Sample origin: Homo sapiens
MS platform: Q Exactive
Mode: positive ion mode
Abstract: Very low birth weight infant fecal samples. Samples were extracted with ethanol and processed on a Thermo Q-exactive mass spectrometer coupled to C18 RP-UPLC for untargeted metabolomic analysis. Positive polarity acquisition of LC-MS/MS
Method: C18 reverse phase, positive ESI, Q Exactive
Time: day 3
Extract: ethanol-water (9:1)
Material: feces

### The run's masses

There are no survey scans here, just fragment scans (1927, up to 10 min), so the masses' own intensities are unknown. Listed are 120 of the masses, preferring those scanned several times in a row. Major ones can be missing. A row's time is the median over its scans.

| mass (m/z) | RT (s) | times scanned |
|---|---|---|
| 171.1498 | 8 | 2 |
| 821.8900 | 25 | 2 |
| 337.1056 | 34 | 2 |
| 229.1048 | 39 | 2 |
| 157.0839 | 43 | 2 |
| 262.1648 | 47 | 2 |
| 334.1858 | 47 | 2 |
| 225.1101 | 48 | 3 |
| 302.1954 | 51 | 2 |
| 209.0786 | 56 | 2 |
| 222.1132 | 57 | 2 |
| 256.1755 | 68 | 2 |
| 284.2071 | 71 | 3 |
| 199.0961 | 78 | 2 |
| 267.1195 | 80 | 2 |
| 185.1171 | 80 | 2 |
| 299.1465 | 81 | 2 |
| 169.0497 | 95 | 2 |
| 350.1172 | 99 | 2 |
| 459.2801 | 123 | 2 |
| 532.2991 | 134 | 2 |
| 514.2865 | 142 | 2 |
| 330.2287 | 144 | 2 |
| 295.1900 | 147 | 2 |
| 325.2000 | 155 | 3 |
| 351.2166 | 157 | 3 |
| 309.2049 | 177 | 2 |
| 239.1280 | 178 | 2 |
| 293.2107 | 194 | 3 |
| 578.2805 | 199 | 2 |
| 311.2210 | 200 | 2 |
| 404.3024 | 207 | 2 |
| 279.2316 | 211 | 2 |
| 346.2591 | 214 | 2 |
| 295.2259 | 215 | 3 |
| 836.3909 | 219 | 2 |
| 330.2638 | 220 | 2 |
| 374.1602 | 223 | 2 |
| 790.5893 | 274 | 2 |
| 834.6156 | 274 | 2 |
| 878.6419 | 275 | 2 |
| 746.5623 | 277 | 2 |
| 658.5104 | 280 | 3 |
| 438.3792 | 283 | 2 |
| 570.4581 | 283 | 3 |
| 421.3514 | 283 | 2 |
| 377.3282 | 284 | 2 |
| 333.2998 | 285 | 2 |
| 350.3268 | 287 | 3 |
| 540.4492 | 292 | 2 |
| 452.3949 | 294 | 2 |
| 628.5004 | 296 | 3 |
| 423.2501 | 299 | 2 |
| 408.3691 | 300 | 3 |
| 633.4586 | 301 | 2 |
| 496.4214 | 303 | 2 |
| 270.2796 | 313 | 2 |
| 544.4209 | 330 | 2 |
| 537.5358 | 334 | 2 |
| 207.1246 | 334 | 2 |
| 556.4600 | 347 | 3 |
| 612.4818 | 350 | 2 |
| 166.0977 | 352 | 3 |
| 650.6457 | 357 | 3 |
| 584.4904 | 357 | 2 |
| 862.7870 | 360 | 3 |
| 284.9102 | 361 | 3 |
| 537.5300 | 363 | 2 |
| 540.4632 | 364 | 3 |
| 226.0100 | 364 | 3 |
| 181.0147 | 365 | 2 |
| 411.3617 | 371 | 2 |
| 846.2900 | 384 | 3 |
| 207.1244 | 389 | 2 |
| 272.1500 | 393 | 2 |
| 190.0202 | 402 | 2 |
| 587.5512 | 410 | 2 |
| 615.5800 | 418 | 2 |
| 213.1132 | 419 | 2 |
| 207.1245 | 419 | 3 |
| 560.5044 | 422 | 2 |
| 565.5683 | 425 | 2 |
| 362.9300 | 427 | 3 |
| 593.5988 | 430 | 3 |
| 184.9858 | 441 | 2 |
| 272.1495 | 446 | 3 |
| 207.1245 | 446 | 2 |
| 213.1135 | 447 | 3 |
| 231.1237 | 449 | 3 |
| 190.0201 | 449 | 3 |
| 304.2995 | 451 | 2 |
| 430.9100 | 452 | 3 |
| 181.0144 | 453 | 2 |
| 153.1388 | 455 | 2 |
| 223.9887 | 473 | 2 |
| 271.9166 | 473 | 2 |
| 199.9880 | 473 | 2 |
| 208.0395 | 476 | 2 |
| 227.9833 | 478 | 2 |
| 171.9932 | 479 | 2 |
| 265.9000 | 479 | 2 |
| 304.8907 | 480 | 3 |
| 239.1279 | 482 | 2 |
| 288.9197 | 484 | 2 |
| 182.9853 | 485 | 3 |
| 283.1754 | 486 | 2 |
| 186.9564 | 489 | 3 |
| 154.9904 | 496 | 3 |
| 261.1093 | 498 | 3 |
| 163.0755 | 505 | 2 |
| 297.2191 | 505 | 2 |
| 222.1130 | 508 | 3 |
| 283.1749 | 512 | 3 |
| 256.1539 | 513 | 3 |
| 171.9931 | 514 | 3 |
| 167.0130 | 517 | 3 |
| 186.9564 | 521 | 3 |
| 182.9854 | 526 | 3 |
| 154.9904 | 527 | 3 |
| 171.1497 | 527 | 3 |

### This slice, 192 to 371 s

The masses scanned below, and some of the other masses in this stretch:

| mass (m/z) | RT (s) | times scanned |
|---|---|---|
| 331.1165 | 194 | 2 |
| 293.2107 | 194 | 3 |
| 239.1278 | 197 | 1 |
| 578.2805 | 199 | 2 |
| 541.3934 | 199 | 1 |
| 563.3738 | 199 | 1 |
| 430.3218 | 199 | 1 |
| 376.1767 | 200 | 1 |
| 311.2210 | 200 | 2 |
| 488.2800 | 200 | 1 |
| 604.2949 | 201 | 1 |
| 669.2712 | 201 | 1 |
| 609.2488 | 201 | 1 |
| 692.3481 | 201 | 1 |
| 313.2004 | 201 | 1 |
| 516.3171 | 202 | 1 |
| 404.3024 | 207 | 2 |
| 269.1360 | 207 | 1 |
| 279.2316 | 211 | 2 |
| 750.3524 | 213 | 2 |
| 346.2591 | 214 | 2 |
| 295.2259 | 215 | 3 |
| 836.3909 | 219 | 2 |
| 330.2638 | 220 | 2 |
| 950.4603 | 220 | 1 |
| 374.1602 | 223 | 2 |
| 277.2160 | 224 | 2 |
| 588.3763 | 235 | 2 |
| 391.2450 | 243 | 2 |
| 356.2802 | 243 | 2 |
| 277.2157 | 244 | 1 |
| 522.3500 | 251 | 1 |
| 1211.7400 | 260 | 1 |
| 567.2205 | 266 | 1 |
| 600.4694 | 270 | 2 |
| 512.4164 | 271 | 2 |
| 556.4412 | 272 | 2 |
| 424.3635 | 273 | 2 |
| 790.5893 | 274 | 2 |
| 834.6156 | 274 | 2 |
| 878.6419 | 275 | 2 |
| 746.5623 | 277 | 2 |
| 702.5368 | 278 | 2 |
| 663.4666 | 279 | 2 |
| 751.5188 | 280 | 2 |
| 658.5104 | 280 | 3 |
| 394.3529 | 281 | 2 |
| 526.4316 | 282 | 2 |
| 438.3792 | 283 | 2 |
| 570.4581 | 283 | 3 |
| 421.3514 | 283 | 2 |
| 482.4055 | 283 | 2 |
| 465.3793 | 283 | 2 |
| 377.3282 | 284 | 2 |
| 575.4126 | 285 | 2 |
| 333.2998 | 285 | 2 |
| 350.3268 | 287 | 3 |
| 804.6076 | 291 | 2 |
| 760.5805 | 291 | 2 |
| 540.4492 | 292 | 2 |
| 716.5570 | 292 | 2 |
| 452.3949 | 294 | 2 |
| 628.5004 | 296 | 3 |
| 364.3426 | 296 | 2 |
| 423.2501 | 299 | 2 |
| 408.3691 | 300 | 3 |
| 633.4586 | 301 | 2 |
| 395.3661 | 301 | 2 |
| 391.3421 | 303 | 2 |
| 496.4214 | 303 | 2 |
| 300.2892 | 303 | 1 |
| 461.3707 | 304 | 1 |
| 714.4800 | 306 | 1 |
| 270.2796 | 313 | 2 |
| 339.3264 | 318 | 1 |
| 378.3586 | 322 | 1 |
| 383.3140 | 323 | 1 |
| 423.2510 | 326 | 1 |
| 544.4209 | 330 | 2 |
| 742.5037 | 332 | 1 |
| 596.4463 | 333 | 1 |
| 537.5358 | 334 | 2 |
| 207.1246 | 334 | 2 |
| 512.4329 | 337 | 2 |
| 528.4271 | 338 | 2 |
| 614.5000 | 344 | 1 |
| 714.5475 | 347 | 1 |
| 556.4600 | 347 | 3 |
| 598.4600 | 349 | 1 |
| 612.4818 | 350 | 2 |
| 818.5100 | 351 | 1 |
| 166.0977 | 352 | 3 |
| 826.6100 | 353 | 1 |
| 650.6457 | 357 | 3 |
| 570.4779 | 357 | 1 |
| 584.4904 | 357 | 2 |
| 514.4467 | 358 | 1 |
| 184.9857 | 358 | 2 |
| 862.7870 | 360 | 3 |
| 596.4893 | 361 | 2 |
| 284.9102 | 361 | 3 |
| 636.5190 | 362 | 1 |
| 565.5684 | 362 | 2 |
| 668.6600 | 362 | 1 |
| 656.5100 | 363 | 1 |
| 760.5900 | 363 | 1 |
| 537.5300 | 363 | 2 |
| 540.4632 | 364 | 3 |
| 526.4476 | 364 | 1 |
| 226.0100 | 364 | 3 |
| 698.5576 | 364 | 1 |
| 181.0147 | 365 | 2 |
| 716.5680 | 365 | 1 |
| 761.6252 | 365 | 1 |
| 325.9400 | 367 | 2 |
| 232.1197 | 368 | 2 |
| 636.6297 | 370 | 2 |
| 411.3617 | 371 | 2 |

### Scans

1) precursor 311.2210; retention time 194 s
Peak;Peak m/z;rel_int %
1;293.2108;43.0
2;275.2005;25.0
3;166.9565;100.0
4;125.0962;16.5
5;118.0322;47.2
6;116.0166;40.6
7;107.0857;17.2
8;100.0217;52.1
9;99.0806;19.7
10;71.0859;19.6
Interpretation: Best ion formula, uncertain: C18H31O4+.
Annotated peaks:
71.0859 C5H11+
99.0806 C6H11O+
107.0857 C8H11+
125.0962 C8H13O+ loss of C10H18O3
275.2005 C18H27O2+ loss of 2 H2O
293.2108 C18H29O3+ loss of H2O

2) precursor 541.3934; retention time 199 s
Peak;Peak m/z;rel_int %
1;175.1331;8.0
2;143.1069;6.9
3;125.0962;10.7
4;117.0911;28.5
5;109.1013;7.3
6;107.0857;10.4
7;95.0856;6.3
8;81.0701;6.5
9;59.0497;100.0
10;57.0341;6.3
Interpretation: Likely PPG (9), CC(O)COC(C)COC(C)COC(C)COC(C)COC(C)COC(C)COC(C)COC(C)CO (C27H56O10, [M+H]+). This scan alone may not settle the call.
Possible structures for C27H56O10 [M+H]+ (probability):
PPG (9), CC(O)COC(C)COC(C)COC(C)COC(C)COC(C)COC(C)COC(C)COC(C)CO 0.79
other 0.21
Annotated peaks:
57.0341 C3H5O+
59.0497 C3H7O+
81.0701 C6H9+
95.0856 C7H11+
107.0857 C8H11+
109.1013 C8H13+
117.0911 C6H13O2+
125.0962 C8H13O+
143.1069 C8H15O2+
175.1331 C9H19O3+

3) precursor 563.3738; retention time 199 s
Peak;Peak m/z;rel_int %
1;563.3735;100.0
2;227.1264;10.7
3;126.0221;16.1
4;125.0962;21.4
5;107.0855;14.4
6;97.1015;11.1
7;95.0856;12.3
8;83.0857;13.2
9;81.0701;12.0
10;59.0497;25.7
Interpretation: Appears at about the same time as scan 2, and the two masses fit one molecule, C27H56O10, as [M+H]+ there and [M+Na]+ here. [M+Na]+ of C27H56O10; best candidate, uncertain: PPG (9), CC(O)COC(C)COC(C)COC(C)COC(C)COC(C)COC(C)COC(C)COC(C)CO. This ion alone may not settle the call.
Annotated peaks:
59.0497 C3H7O+
81.0701 C6H9+
83.0857 C6H11+
95.0856 C7H11+
97.1015 C7H13+
107.0855 C8H11+
125.0962 C8H13O+
227.1264 C10H20NaO4+
563.3735 C27H56NaO10+ (precursor)

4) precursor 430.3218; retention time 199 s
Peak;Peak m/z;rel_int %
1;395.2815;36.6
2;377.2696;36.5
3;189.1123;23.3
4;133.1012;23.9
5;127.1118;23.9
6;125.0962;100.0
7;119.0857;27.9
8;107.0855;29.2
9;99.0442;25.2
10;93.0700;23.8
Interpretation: By mass alone: 133.1012 C10H13+, 119.0857 C9H11+, 107.0855 C8H11+, 93.0700 C7H9+.

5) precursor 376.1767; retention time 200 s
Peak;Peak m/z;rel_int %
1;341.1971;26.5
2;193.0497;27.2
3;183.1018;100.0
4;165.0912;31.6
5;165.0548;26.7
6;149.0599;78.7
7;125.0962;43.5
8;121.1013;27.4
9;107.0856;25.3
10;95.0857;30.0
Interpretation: Best ion formula, uncertain: C20H26NO6+. This scan alone may not settle the call.
Annotated peaks:
95.0857 C7H11+
107.0856 C8H11+
121.1013 C9H13+
125.0962 C8H13O+
149.0599 C9H9O2+
165.0548 C9H9O3+
165.0912 C10H13O2+
183.1018 C10H15O3+ loss of C10H11NO3
193.0497 C10H9O4+ loss of C10H17NO2

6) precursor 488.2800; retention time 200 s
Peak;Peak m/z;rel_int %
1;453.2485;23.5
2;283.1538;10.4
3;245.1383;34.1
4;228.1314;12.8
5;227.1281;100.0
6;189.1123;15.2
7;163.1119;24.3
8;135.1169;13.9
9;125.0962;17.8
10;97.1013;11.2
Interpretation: By mass alone: 135.1169 C10H15+, 97.1013 C7H13+.

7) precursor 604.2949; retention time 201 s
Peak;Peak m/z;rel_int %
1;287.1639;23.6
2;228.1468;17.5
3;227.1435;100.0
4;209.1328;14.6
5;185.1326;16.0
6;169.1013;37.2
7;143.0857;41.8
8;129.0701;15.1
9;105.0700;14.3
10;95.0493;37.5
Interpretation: C28H46NO13+; most likely C28H42O13 as [M+NH4]+. No structure assigned. This scan alone may not settle the call.
Annotated peaks:
95.0493 C6H7O+
105.0700 C8H9+
129.0701 C10H9+
143.0857 C11H11+
169.1013 C13H13+
185.1326 C14H17+
209.1328 C16H17+
227.1435 C16H19O+
287.1639 C18H23O3+

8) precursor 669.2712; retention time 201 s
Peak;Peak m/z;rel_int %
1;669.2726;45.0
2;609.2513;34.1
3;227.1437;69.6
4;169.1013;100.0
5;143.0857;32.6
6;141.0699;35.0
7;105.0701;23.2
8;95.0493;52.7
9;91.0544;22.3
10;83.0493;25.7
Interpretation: C30H46NaO15+; most likely C30H46O15 as [M+Na]+. No structure assigned. This ion alone may not settle the call.
Annotated peaks:
83.0493 C5H7O+
91.0544 C7H7+
95.0493 C6H7O+
105.0701 C8H9+
141.0699 C11H9+
143.0857 C11H11+
169.1013 C13H13+
227.1437 C16H19O+
609.2513 C28H42NaO13+ loss of C2H4O2
669.2726 C30H46NaO15+ (precursor)

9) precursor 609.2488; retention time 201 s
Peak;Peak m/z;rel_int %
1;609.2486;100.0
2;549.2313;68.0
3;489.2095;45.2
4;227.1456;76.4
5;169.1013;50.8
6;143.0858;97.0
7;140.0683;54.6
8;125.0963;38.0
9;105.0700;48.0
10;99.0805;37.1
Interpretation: Comes out with scan 7, and the two masses fit one molecule, C28H42O13, as [M+NH4]+ there and [M+Na]+ here. The ion is then C28H42NaO13+.
Annotated peaks:
99.0805 C6H11O+
105.0700 C8H9+
125.0963 C8H13O+
143.0858 C11H11+
169.1013 C13H13+
489.2095 C24H34NaO9+ loss of C4H8O4
549.2313 C26H38NaO11+ loss of C2H4O2
609.2486 C28H42NaO13+ (precursor)

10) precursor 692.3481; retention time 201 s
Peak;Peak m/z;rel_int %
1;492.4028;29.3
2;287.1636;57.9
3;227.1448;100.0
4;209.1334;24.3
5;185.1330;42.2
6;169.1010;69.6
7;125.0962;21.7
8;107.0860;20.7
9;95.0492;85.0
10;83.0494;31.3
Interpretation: By mass alone: 169.1010 C13H13+, 107.0860 C8H11+, 83.0494 C5H7O+.

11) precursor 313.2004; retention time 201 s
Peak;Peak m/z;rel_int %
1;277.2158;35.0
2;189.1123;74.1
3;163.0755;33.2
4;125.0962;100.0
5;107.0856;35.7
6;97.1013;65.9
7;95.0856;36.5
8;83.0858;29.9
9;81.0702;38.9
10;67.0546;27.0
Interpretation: Best ion formula, uncertain: C17H29O5+.
Annotated peaks:
67.0546 C5H7+
81.0702 C6H9+
83.0858 C6H11+
95.0856 C7H11+
97.1013 C7H13+
107.0856 C8H11+
125.0962 C8H13O+ loss of C9H16O4
163.0755 C10H11O2+
189.1123 C9H17O4+ loss of C8H12O

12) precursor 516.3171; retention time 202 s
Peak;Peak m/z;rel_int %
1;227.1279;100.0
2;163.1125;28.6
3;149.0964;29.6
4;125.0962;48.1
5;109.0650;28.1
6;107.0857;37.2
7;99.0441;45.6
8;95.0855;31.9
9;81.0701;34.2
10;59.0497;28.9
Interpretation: Best ion formula, uncertain: C26H46NO9+.
Possible structures for C26H42O9 [M+NH4]+ (probability):
Pseudomonic acid D, CC(=CC(=O)OCCCCC=CCCC(=O)O)CC1OCC(CC2OC2C(C)C(C)O)C(O)C1O 0.43
other 0.57
Annotated peaks:
59.0497 C3H7O+
81.0701 C6H9+
95.0855 C7H11+
99.0441 C5H7O2+
107.0857 C8H11+
109.0650 C7H9O+
125.0962 C8H13O+
149.0964 C10H13O+
163.1125 C11H15O+
227.1279 C12H19O4+

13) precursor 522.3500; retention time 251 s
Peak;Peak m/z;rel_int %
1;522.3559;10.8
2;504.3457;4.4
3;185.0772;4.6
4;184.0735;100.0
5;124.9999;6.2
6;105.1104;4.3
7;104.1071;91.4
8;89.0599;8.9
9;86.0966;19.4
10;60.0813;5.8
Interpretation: By mass alone: 104.1071 C5H14NO+, 89.0599 C4H9O2+, 86.0966 C5H12N+, 60.0813 C3H10N+.

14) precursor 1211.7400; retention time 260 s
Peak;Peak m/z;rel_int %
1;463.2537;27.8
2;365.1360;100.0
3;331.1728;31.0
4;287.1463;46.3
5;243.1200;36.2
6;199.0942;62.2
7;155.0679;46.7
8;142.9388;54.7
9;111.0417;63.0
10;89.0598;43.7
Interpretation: By mass alone: 89.0598 C4H9O2+.

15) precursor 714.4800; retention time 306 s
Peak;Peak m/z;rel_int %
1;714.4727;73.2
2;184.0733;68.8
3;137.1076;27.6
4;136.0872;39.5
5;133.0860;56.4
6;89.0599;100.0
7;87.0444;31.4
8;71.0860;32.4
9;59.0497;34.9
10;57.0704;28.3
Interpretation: By mass alone: 137.1076 C8H13N2+, 89.0599 C4H9O2+, 87.0444 C4H7O2+, 71.0860 C5H11+, 59.0497 C3H7O+, 57.0704 C4H9+.

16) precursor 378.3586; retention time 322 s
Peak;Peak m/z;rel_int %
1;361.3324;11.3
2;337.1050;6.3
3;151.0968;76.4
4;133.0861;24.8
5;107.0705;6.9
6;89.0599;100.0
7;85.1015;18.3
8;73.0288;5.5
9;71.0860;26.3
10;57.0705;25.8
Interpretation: Tentatively 2-[2-(2-pentadecoxyethoxy)ethoxy]ethanol, CCCCCCCCCCCCCCCOCCOCCOCCO or a related isomer (C21H44O4, [M+NH4]+). Class: Organooxygen compounds.
Annotated peaks:
57.0705 C4H9+
71.0860 C5H11+
73.0288 C3H5O2+
85.1015 C6H13+
107.0705 C4H11O3+
151.0968 C6H15O4+
361.3324 C21H45O4+ loss of NH3

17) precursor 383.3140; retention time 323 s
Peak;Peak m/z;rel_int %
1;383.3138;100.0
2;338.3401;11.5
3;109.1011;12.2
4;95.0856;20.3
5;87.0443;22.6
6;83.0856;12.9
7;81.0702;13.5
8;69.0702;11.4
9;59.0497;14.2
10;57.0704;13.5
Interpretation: Elutes with scan 16, and together they fit one molecule, C21H44O4, as [M+NH4]+ there and [M+Na]+ here. Without that clue: By mass alone: 109.1011 C8H13+, 95.0856 C7H11+, 87.0443 C4H7O2+, 83.0856 C6H11+, 81.0702 C6H9+, 69.0702 C5H9+, 59.0497 C3H7O+, 57.0704 C4H9+.

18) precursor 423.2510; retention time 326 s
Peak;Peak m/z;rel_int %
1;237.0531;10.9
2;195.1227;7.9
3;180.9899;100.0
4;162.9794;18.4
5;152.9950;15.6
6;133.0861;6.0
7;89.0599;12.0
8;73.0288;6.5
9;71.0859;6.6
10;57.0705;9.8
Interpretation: Best ion formula, uncertain: C20H40O7P+.
Possible structures for C20H39O7P [M+H]+ (probability):
(1,4-dioctoxy-1,4-dioxobutan-2-yl)phosphonic acid, CCCCCCCCOC(=O)CC(C(=O)OCCCCCCCC)P(=O)(O)O 0.13
dibutyl 2-dibutoxyphosphorylbutanedioate, CCCCOC(=O)CC(C(=O)OCCCC)P(=O)(OCCCC)OCCCC 0.09
other 0.78
Annotated peaks:
57.0705 C4H9+
71.0859 C5H11+
73.0288 C3H5O2+
89.0599 C4H9O2+
133.0861 C6H13O3+
152.9950 C3H6O5P+
162.9794 C4H4O5P+
180.9899 C4H6O6P+
237.0531 C8H14O6P+ loss of C12H26O

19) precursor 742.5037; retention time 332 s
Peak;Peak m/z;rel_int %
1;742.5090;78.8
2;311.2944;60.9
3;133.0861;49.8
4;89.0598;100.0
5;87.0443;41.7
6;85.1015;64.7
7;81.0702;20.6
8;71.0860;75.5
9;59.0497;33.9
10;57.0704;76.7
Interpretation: By mass alone: 89.0598 C4H9O2+, 87.0443 C4H7O2+, 85.1015 C6H13+, 81.0702 C6H9+, 71.0860 C5H11+, 59.0497 C3H7O+, 57.0704 C4H9+.

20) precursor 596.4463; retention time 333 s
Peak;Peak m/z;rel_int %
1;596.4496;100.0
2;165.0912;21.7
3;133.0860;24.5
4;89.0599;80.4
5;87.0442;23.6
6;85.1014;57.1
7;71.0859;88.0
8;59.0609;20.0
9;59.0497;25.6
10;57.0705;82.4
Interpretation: By mass alone: 89.0599 C4H9O2+, 87.0442 C4H7O2+, 85.1014 C6H13+, 71.0859 C5H11+, 59.0609 C2H7N2+, 59.0497 C3H7O+, 57.0705 C4H9+.

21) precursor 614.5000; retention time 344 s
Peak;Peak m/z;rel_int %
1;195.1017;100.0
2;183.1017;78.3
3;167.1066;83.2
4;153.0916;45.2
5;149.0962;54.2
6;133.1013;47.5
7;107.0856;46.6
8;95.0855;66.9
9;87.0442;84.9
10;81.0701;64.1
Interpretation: Tentative formulas, best first: C35H68NO7+, score 0.83. If C35H68NO7+: assigned product ions: 195.1017 C11H15O3+, 183.1017 C10H15O3+, 167.1066 C10H15O2+, 153.0916 C9H13O2+, 149.0962 C10H13O+, 133.1013 C10H13+, 107.0856 C8H11+, 95.0855 C7H11+, 87.0442 C4H7O2+, 81.0701 C6H9+.

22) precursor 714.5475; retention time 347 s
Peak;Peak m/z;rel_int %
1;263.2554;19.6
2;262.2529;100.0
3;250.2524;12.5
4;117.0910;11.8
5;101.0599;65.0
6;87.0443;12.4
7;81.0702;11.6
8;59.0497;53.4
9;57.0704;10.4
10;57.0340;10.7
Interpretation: Tentatively the lipid HexCer 34:2;O3 (C40H75NO9, [M+H]+).
Annotated peaks:
57.0340 C3H5O+
57.0704 C4H9+
59.0497 C3H7O+
81.0702 C6H9+
87.0443 C4H7O2+
101.0599 C5H9O2+
117.0910 C6H13O2+
250.2524 C17H32N+
262.2529 C18H32N+

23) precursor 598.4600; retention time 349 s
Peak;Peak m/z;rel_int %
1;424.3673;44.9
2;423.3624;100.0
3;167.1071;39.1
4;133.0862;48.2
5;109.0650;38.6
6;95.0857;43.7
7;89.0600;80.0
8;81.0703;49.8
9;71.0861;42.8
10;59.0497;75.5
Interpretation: By mass alone: 109.0650 C7H9O+, 95.0857 C7H11+, 89.0600 C4H9O2+, 81.0703 C6H9+, 71.0861 C5H11+, 59.0497 C3H7O+.

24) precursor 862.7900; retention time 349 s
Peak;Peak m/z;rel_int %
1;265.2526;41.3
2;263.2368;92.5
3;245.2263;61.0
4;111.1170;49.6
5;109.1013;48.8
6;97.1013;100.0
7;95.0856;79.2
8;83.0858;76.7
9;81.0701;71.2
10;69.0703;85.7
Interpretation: Best ion formula, uncertain: C54H104NO6+.
Annotated peaks:
69.0703 C5H9+
81.0701 C6H9+
83.0858 C6H11+
95.0856 C7H11+
97.1013 C7H13+
109.1013 C8H13+
111.1170 C8H15+
245.2263 C18H29+
263.2368 C18H31O+
265.2526 C18H33O+

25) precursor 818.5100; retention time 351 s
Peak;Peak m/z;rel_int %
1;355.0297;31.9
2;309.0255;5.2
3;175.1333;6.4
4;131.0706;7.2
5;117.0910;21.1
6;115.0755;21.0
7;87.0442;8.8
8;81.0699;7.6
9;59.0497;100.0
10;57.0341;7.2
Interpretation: By mass alone: 131.0706 C6H11O3+, 87.0442 C4H7O2+, 81.0699 C6H9+, 59.0497 C3H7O+, 57.0341 C3H5O+.

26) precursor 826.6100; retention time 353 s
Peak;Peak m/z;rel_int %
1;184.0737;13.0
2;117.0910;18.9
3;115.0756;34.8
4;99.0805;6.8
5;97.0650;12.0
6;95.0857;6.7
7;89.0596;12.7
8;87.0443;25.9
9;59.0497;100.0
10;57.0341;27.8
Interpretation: By mass alone: 97.0650 C6H9O+, 95.0857 C7H11+, 89.0596 C4H9O2+, 87.0443 C4H7O2+, 59.0497 C3H7O+, 57.0341 C3H5O+.

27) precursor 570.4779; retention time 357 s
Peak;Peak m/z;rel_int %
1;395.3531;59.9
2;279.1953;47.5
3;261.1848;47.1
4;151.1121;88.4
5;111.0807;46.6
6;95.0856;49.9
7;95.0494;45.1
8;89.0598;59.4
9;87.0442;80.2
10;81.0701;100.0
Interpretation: By mass alone: 151.1121 C10H15O+, 111.0807 C7H11O+, 95.0856 C7H11+, 95.0494 C6H7O+, 89.0598 C4H9O2+, 87.0442 C4H7O2+, 81.0701 C6H9+.

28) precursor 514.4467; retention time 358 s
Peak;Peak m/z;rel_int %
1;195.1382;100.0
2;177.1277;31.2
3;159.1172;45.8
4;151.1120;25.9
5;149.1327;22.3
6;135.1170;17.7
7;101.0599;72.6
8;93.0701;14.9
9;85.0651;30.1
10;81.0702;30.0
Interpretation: Tentative formulas, best first: C30H60NO5+, score 0.85. If C30H60NO5+: assigned product ions: 195.1382 C12H19O2+, 177.1277 C12H17O+, 159.1172 C12H15+, 151.1120 C10H15O+, 149.1327 C11H17+, 135.1170 C10H15+, 101.0599 C5H9O2+, 93.0701 C7H9+, 85.0651 C5H9O+, 81.0702 C6H9+.

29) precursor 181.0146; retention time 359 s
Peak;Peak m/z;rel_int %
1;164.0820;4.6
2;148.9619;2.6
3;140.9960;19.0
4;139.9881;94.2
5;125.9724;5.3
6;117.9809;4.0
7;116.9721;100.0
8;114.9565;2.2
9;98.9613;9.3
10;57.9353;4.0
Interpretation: Likely inorganic or metal-containing ion.

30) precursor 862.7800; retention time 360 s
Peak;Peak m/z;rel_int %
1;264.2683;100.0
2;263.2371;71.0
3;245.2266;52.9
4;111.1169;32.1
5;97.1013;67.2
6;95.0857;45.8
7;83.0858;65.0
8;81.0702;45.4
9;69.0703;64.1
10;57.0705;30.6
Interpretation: Best ion formula, uncertain: C54H104NO6+.
Annotated peaks:
57.0705 C4H9+
69.0703 C5H9+
81.0702 C6H9+
83.0858 C6H11+
95.0857 C7H11+
97.1013 C7H13+
111.1169 C8H15+
245.2266 C18H29+
263.2371 C18H31O+
264.2683 C18H34N+

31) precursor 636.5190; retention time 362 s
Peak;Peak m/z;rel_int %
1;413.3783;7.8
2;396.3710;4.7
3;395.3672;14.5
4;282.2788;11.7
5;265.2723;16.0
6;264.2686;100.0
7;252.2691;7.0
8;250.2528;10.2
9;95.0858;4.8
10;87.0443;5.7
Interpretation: Best ion formula, uncertain: C38H70NO6+.
Possible structures for C38H69NO6 [M+H]+ (probability):
CCCCCCCCCCCCCC=CC(O)C(CO)NC(=O)CCCCCCC1C(O)CC(=O)C1C=CC(O)CCCCC 0.10
other 0.90
Annotated peaks:
87.0443 C4H7O2+
95.0858 C7H11+
250.2528 C17H32N+
252.2691 C17H34N+
264.2686 C18H34N+
282.2788 C18H36NO+
413.3783 C29H49O+

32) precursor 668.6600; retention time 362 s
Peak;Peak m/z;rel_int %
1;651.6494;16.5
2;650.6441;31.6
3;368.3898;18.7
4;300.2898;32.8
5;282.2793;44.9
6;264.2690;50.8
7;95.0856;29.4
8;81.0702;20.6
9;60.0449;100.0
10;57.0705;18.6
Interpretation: Tentatively the lipid Cer 42:0;O3 (C42H85NO4, [M+H]+).
Annotated peaks:
57.0705 C4H9+
60.0449 C2H6NO+
81.0702 C6H9+
95.0856 C7H11+
264.2690 C18H34N+
282.2793 C18H36NO+
300.2898 C18H38NO2+
368.3898 C24H50NO+
650.6441 C42H84NO3+ loss of H2O

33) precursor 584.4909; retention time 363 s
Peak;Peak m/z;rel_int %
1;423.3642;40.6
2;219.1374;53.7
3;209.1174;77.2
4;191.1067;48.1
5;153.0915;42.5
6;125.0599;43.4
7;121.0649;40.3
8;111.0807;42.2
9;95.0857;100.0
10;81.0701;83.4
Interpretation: Tentative formulas, best first: C34H66NO6+, score 0.86. Top candidate: [M+H]+ of C34H65NO6. If C34H66NO6+: fragments: 219.1374 C14H19O2+, 209.1174 C12H17O3+, 191.1067 C12H15O2+, 153.0915 C9H13O2+, 125.0599 C7H9O2+, 121.0649 C8H9O+, 111.0807 C7H11O+, 95.0857 C7H11+, 81.0701 C6H9+.

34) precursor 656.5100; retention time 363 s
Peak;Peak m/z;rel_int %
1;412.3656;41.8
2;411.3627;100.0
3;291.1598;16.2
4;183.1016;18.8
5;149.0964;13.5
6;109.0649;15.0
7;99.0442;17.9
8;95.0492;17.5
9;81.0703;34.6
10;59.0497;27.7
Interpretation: Ion formula C37H70NO8+; adduct and structure open. Class: Fatty Acyls. This scan alone may not settle the call.
Annotated peaks:
59.0497 C3H7O+
81.0703 C6H9+
95.0492 C6H7O+
99.0442 C5H7O2+
109.0649 C7H9O+
149.0964 C10H13O+
183.1016 C10H15O3+
291.1598 C17H23O4+

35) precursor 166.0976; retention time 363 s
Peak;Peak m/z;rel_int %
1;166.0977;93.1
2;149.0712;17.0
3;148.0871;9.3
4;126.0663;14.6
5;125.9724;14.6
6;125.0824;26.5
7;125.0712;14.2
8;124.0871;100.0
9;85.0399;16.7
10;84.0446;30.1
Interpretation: Ion formula C8H12N3O+; adduct and structure open.
Annotated peaks:
84.0446 C4H6NO+ loss of C4H6N2
85.0399 C3H5N2O+ loss of C5H7N
124.0871 C6H10N3+ loss of C2H2O
125.0712 C6H9N2O+ loss of C2H3N
126.0663 C5H8N3O+ loss of C3H4
148.0871 C8H10N3+ loss of H2O
149.0712 C8H9N2O+ loss of NH3
166.0977 C8H12N3O+ (precursor)

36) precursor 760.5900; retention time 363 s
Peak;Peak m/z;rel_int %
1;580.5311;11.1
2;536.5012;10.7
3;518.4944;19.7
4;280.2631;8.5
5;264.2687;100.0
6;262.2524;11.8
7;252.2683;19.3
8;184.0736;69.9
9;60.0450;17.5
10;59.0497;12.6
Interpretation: phosphatidylcholine; PC 34:1; C42H82NO8P; [M+H]+.
Annotated peaks:
59.0497 C3H7O+
60.0450 C2H6NO+
184.0736 C5H15NO4P+
252.2683 C17H34N+
262.2524 C18H32N+
264.2687 C18H34N+
280.2631 C18H34NO+
518.4944 C34H64NO2+
580.5311 C36H70NO4+ loss of C6H13O4P

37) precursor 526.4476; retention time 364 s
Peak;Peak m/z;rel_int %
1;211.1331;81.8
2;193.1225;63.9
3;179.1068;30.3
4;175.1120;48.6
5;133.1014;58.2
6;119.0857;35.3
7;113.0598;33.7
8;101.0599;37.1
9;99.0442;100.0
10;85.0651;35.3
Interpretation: Tentative formulas, best first: C31H60NO5+, score 0.88. If C31H60NO5+: assigned product ions: 211.1331 C12H19O3+, 193.1225 C12H17O2+, 179.1068 C11H15O2+, 175.1120 C12H15O+, 133.1014 C10H13+, 119.0857 C9H11+, 113.0598 C6H9O2+, 101.0599 C5H9O2+, 99.0442 C5H7O2+, 85.0651 C5H9O+.

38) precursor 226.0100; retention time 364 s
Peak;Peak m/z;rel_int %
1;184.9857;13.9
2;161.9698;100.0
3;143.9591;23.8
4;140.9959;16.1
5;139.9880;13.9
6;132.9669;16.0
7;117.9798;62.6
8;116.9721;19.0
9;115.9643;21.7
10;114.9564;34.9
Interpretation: Likely inorganic or metal-containing ion.

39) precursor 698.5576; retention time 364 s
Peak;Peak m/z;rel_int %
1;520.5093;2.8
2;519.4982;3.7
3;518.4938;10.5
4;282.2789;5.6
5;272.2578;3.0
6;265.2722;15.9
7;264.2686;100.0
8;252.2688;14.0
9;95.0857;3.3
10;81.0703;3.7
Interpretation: [M+H]+ of HexCer 18:1;O2/16:1, C40H75NO8 (rule-based lipid annotation).
Annotated peaks:
252.2688 C17H34N+
264.2686 C18H34N+
282.2789 C18H36NO+
518.4938 C34H64NO2+ loss of C6H12O6

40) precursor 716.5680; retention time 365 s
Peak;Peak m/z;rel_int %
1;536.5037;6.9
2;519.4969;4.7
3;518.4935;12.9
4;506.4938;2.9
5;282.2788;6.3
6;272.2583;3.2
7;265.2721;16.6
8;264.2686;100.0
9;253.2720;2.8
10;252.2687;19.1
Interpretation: Likely the lipid HexCer 34:1;O3 (C40H77NO9, [M+H]+).
Annotated peaks:
252.2687 C17H34N+
264.2686 C18H34N+
282.2788 C18H36NO+
518.4935 C34H64NO2+ loss of C6H14O7
536.5037 C34H66NO3+ loss of C6H12O6

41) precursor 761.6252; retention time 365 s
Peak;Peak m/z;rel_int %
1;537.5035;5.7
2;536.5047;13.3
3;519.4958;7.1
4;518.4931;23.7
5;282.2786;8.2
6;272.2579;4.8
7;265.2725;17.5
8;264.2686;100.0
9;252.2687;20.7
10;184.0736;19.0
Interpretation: Tentatively the lipid HexCer 36:1;O3 (C42H81NO9, [M+NH4]+).
Annotated peaks:
252.2687 C17H34N+
264.2686 C18H34N+
272.2579 C16H34NO2+
282.2786 C18H36NO+
536.5047 C34H66NO3+

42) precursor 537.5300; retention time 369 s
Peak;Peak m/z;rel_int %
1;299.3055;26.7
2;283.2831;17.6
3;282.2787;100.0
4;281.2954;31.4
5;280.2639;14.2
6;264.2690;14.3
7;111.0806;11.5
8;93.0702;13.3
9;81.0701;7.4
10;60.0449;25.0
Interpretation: By mass alone: 93.0702 C7H9+, 81.0701 C6H9+, 60.0449 C2H6NO+.

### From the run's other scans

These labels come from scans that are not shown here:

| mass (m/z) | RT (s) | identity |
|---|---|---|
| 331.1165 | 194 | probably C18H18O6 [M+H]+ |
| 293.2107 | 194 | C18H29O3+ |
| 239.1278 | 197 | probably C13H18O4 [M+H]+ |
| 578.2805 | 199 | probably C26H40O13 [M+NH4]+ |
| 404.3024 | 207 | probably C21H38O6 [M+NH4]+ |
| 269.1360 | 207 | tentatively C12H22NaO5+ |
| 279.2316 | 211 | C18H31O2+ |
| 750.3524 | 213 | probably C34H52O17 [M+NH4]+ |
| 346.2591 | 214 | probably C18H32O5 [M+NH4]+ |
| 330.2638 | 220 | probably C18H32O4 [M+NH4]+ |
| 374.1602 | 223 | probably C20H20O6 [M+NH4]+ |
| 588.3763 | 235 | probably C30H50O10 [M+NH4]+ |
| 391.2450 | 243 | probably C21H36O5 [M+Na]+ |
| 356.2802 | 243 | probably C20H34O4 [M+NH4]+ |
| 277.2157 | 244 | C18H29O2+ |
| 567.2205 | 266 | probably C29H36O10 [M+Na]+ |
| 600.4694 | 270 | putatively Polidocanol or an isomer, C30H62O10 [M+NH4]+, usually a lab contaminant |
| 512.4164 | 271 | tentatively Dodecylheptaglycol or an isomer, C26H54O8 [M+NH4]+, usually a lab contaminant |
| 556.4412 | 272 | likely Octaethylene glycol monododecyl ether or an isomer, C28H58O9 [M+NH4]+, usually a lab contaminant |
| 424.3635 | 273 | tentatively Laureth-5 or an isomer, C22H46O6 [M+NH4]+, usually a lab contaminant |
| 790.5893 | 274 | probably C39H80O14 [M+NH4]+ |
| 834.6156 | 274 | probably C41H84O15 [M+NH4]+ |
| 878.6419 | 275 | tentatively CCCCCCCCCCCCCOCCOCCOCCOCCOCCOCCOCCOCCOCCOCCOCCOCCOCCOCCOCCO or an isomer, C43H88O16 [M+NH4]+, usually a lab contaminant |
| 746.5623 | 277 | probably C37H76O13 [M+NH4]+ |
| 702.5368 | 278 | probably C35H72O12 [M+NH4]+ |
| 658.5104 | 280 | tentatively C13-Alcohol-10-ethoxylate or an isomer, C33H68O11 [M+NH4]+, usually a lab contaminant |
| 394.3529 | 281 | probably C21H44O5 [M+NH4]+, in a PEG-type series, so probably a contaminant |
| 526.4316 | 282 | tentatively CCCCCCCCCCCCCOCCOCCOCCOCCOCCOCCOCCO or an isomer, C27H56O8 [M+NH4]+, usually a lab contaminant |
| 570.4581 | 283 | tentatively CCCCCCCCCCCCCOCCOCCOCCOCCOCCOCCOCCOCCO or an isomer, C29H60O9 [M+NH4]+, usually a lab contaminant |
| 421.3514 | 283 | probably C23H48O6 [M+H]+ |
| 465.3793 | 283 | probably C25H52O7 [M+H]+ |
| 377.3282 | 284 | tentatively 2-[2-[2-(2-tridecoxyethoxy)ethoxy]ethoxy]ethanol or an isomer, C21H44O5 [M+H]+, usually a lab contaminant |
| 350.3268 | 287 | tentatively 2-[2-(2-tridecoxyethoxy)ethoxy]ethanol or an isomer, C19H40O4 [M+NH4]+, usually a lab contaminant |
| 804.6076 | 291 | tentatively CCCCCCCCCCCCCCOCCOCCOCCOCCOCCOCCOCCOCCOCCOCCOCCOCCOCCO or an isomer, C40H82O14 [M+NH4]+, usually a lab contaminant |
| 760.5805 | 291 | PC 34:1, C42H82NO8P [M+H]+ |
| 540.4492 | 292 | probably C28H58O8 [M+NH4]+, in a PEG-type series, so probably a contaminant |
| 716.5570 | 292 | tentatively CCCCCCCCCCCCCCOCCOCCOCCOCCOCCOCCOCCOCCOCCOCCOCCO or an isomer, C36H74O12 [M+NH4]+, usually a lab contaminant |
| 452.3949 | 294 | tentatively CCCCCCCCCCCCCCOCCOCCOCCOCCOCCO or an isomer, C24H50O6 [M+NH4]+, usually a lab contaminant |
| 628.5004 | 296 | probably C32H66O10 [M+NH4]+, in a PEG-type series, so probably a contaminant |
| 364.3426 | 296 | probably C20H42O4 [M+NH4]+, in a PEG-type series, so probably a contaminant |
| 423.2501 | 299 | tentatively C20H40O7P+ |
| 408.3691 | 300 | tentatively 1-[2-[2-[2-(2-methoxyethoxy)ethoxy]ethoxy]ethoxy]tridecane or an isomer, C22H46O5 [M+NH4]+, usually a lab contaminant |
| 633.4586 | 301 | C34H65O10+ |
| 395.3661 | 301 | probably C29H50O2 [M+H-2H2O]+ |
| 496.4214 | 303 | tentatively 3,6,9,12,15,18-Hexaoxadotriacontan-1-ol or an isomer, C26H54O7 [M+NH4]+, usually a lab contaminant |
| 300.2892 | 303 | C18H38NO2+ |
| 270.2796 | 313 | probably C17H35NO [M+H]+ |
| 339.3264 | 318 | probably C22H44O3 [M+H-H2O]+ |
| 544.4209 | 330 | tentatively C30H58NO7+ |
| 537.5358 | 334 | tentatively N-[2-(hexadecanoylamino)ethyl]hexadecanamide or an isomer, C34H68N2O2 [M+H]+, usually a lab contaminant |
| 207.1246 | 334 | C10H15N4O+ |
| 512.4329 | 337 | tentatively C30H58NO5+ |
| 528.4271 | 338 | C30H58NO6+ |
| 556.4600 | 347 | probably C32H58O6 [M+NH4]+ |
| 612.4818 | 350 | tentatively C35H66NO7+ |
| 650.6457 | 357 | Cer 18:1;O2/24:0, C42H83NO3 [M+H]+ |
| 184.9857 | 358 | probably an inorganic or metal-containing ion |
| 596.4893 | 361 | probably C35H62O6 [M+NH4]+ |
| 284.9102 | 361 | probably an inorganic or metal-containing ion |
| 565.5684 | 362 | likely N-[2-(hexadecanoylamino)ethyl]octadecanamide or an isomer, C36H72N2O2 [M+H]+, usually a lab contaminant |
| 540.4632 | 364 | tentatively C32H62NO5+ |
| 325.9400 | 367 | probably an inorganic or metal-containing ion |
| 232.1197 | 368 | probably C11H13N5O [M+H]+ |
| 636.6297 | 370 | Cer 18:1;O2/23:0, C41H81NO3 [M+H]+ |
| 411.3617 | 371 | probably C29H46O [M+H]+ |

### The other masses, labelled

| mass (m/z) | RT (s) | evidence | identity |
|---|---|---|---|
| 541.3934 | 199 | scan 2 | likely PPG (9), C27H56O10 [M+H]+, usually a lab contaminant |
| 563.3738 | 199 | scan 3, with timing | probably [M+Na]+ of the molecule that gives 541.3934 (likely PPG (9)), usually a lab contaminant |
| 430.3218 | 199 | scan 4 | unlabelled |
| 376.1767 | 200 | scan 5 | tentatively C20H26NO6+ |
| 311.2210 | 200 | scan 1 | tentatively C18H31O4+ |
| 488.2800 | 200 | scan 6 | unlabelled |
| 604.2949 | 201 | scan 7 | probably C28H42O13 [M+NH4]+ |
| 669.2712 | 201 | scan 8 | probably C30H46O15 [M+Na]+ |
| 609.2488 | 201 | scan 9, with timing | probably [M+Na]+ of the molecule that gives 604.2949 (C28H42O13) |
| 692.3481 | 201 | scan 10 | unlabelled |
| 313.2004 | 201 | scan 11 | tentatively C17H29O5+ |
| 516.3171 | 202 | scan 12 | tentatively C26H46NO9+ |
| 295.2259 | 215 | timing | probably [M+H-H2O]+ of the molecule that gives 330.2638 (C18H32O4) |
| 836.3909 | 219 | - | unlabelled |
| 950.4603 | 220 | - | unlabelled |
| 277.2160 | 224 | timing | probably [M+H-2H2O]+ of the molecule that gives 330.2638 (C18H32O4) |
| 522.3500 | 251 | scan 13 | unlabelled |
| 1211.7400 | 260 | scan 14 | unlabelled |
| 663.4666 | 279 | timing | probably [M+Na]+ of the molecule that gives 658.5104 (tentatively C13-Alcohol-10-ethoxylate or an isomer), usually a lab contaminant |
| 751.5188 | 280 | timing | probably [M+Na]+ of the molecule that gives 746.5623 (C37H76O13) |
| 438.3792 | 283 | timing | probably [M+NH4]+ of the molecule that gives 421.3514 (C23H48O6) |
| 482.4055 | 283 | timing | probably [M+NH4]+ of the molecule that gives 465.3793 (C25H52O7) |
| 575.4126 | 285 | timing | probably [M+Na]+ of the molecule that gives 570.4581 (tentatively CCCCCCCCCCCCCOCCOCCOCCOCCOCCOCCOCCOCCO or an isomer), usually a lab contaminant |
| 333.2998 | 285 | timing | probably [M+H]+ of the molecule that gives 350.3268 (tentatively 2-[2-(2-tridecoxyethoxy)ethoxy]ethanol or an isomer), usually a lab contaminant |
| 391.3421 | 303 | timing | probably [M+H]+ of the molecule that gives 408.3691 (C22H46O5), usually a lab contaminant |
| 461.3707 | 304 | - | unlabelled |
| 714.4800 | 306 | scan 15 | unlabelled |
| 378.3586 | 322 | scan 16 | tentatively 2-[2-(2-pentadecoxyethoxy)ethoxy]ethanol or an isomer, C21H44O4 [M+NH4]+, usually a lab contaminant |
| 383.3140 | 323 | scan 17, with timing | probably [M+Na]+ of the molecule that gives 378.3586 (tentatively 2-[2-(2-pentadecoxyethoxy)ethoxy]ethanol or an isomer), usually a lab contaminant |
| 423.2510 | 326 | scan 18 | tentatively C20H40O7P+ |
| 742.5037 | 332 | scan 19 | unlabelled |
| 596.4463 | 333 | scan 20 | unlabelled |
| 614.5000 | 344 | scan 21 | unlabelled |
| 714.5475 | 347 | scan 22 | tentatively HexCer 34:2;O3, C40H75NO9 [M+H]+ |
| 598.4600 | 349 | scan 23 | unlabelled |
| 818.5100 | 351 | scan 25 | unlabelled |
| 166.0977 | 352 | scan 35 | C8H12N3O+ |
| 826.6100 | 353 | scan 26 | unlabelled |
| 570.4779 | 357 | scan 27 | unlabelled |
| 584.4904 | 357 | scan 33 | unlabelled |
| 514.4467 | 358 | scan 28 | unlabelled |
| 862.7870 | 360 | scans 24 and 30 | tentatively C54H104NO6+ |
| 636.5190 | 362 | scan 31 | tentatively C38H70NO6+ |
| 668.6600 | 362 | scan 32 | tentatively Cer 42:0;O3, C42H85NO4 [M+H]+ |
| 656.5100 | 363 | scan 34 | probably C37H70NO8+ |
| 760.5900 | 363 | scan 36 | PC 34:1, C42H82NO8P [M+H]+ |
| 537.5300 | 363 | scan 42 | unlabelled |
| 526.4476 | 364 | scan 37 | unlabelled |
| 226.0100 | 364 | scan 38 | probably an inorganic or metal-containing ion |
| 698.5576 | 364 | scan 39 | HexCer 18:1;O2/16:1, C40H75NO8 [M+H]+ |
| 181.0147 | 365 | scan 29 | probably an inorganic or metal-containing ion |
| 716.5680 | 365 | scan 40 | likely HexCer 34:1;O3, C40H77NO9 [M+H]+ |
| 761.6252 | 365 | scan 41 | tentatively HexCer 36:1;O3, C42H81NO9 [M+NH4]+ |

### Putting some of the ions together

- At 199 s, 2 masses probably come from one molecule, likely PPG (9) (C27H56O10), usually a lab contaminant: 541.3934 [M+H]+ and 563.3738 [M+Na]+.
- At 201 s, 2 masses probably come from one molecule, C28H42O13: 604.2949 [M+NH4]+ and 609.2488 [M+Na]+.
- At 220 s, 3 masses probably come from one molecule, C18H32O4: 330.2638 [M+NH4]+, 295.2259 [M+H-H2O]+ and 277.2160 [M+H-2H2O]+.
- At 277 s, 2 masses probably come from one molecule, C37H76O13: 746.5623 [M+NH4]+ and 751.5188 [M+Na]+.
- At 280 s, 2 masses probably come from one molecule, tentatively C13-Alcohol-10-ethoxylate or an isomer (C33H68O11), usually a lab contaminant: 658.5104 [M+NH4]+ and 663.4666 [M+Na]+.
- At 283 s, 2 masses probably come from one molecule, tentatively CCCCCCCCCCCCCOCCOCCOCCOCCOCCOCCOCCOCCO or an isomer (C29H60O9), usually a lab contaminant: 570.4581 [M+NH4]+ and 575.4126 [M+Na]+.
- At 283 s, 2 masses probably come from one molecule, C23H48O6: 421.3514 [M+H]+ and 438.3792 [M+NH4]+.
- At 283 s, 2 masses probably come from one molecule, C25H52O7: 465.3793 [M+H]+ and 482.4055 [M+NH4]+.
- At 287 s, 2 masses probably come from one molecule, tentatively 2-[2-(2-tridecoxyethoxy)ethoxy]ethanol or an isomer (C19H40O4), usually a lab contaminant: 350.3268 [M+NH4]+ and 333.2998 [M+H]+.
- At 300 s, 2 masses probably come from one molecule, tentatively 1-[2-[2-[2-(2-methoxyethoxy)ethoxy]ethoxy]ethoxy]tridecane or an isomer (C22H46O5), usually a lab contaminant: 408.3691 [M+NH4]+ and 391.3421 [M+H]+.
- At 322 s, 2 masses probably come from one molecule, tentatively 2-[2-(2-pentadecoxyethoxy)ethoxy]ethanol or an isomer (C21H44O4), usually a lab contaminant: 378.3586 [M+NH4]+ and 383.3140 [M+Na]+.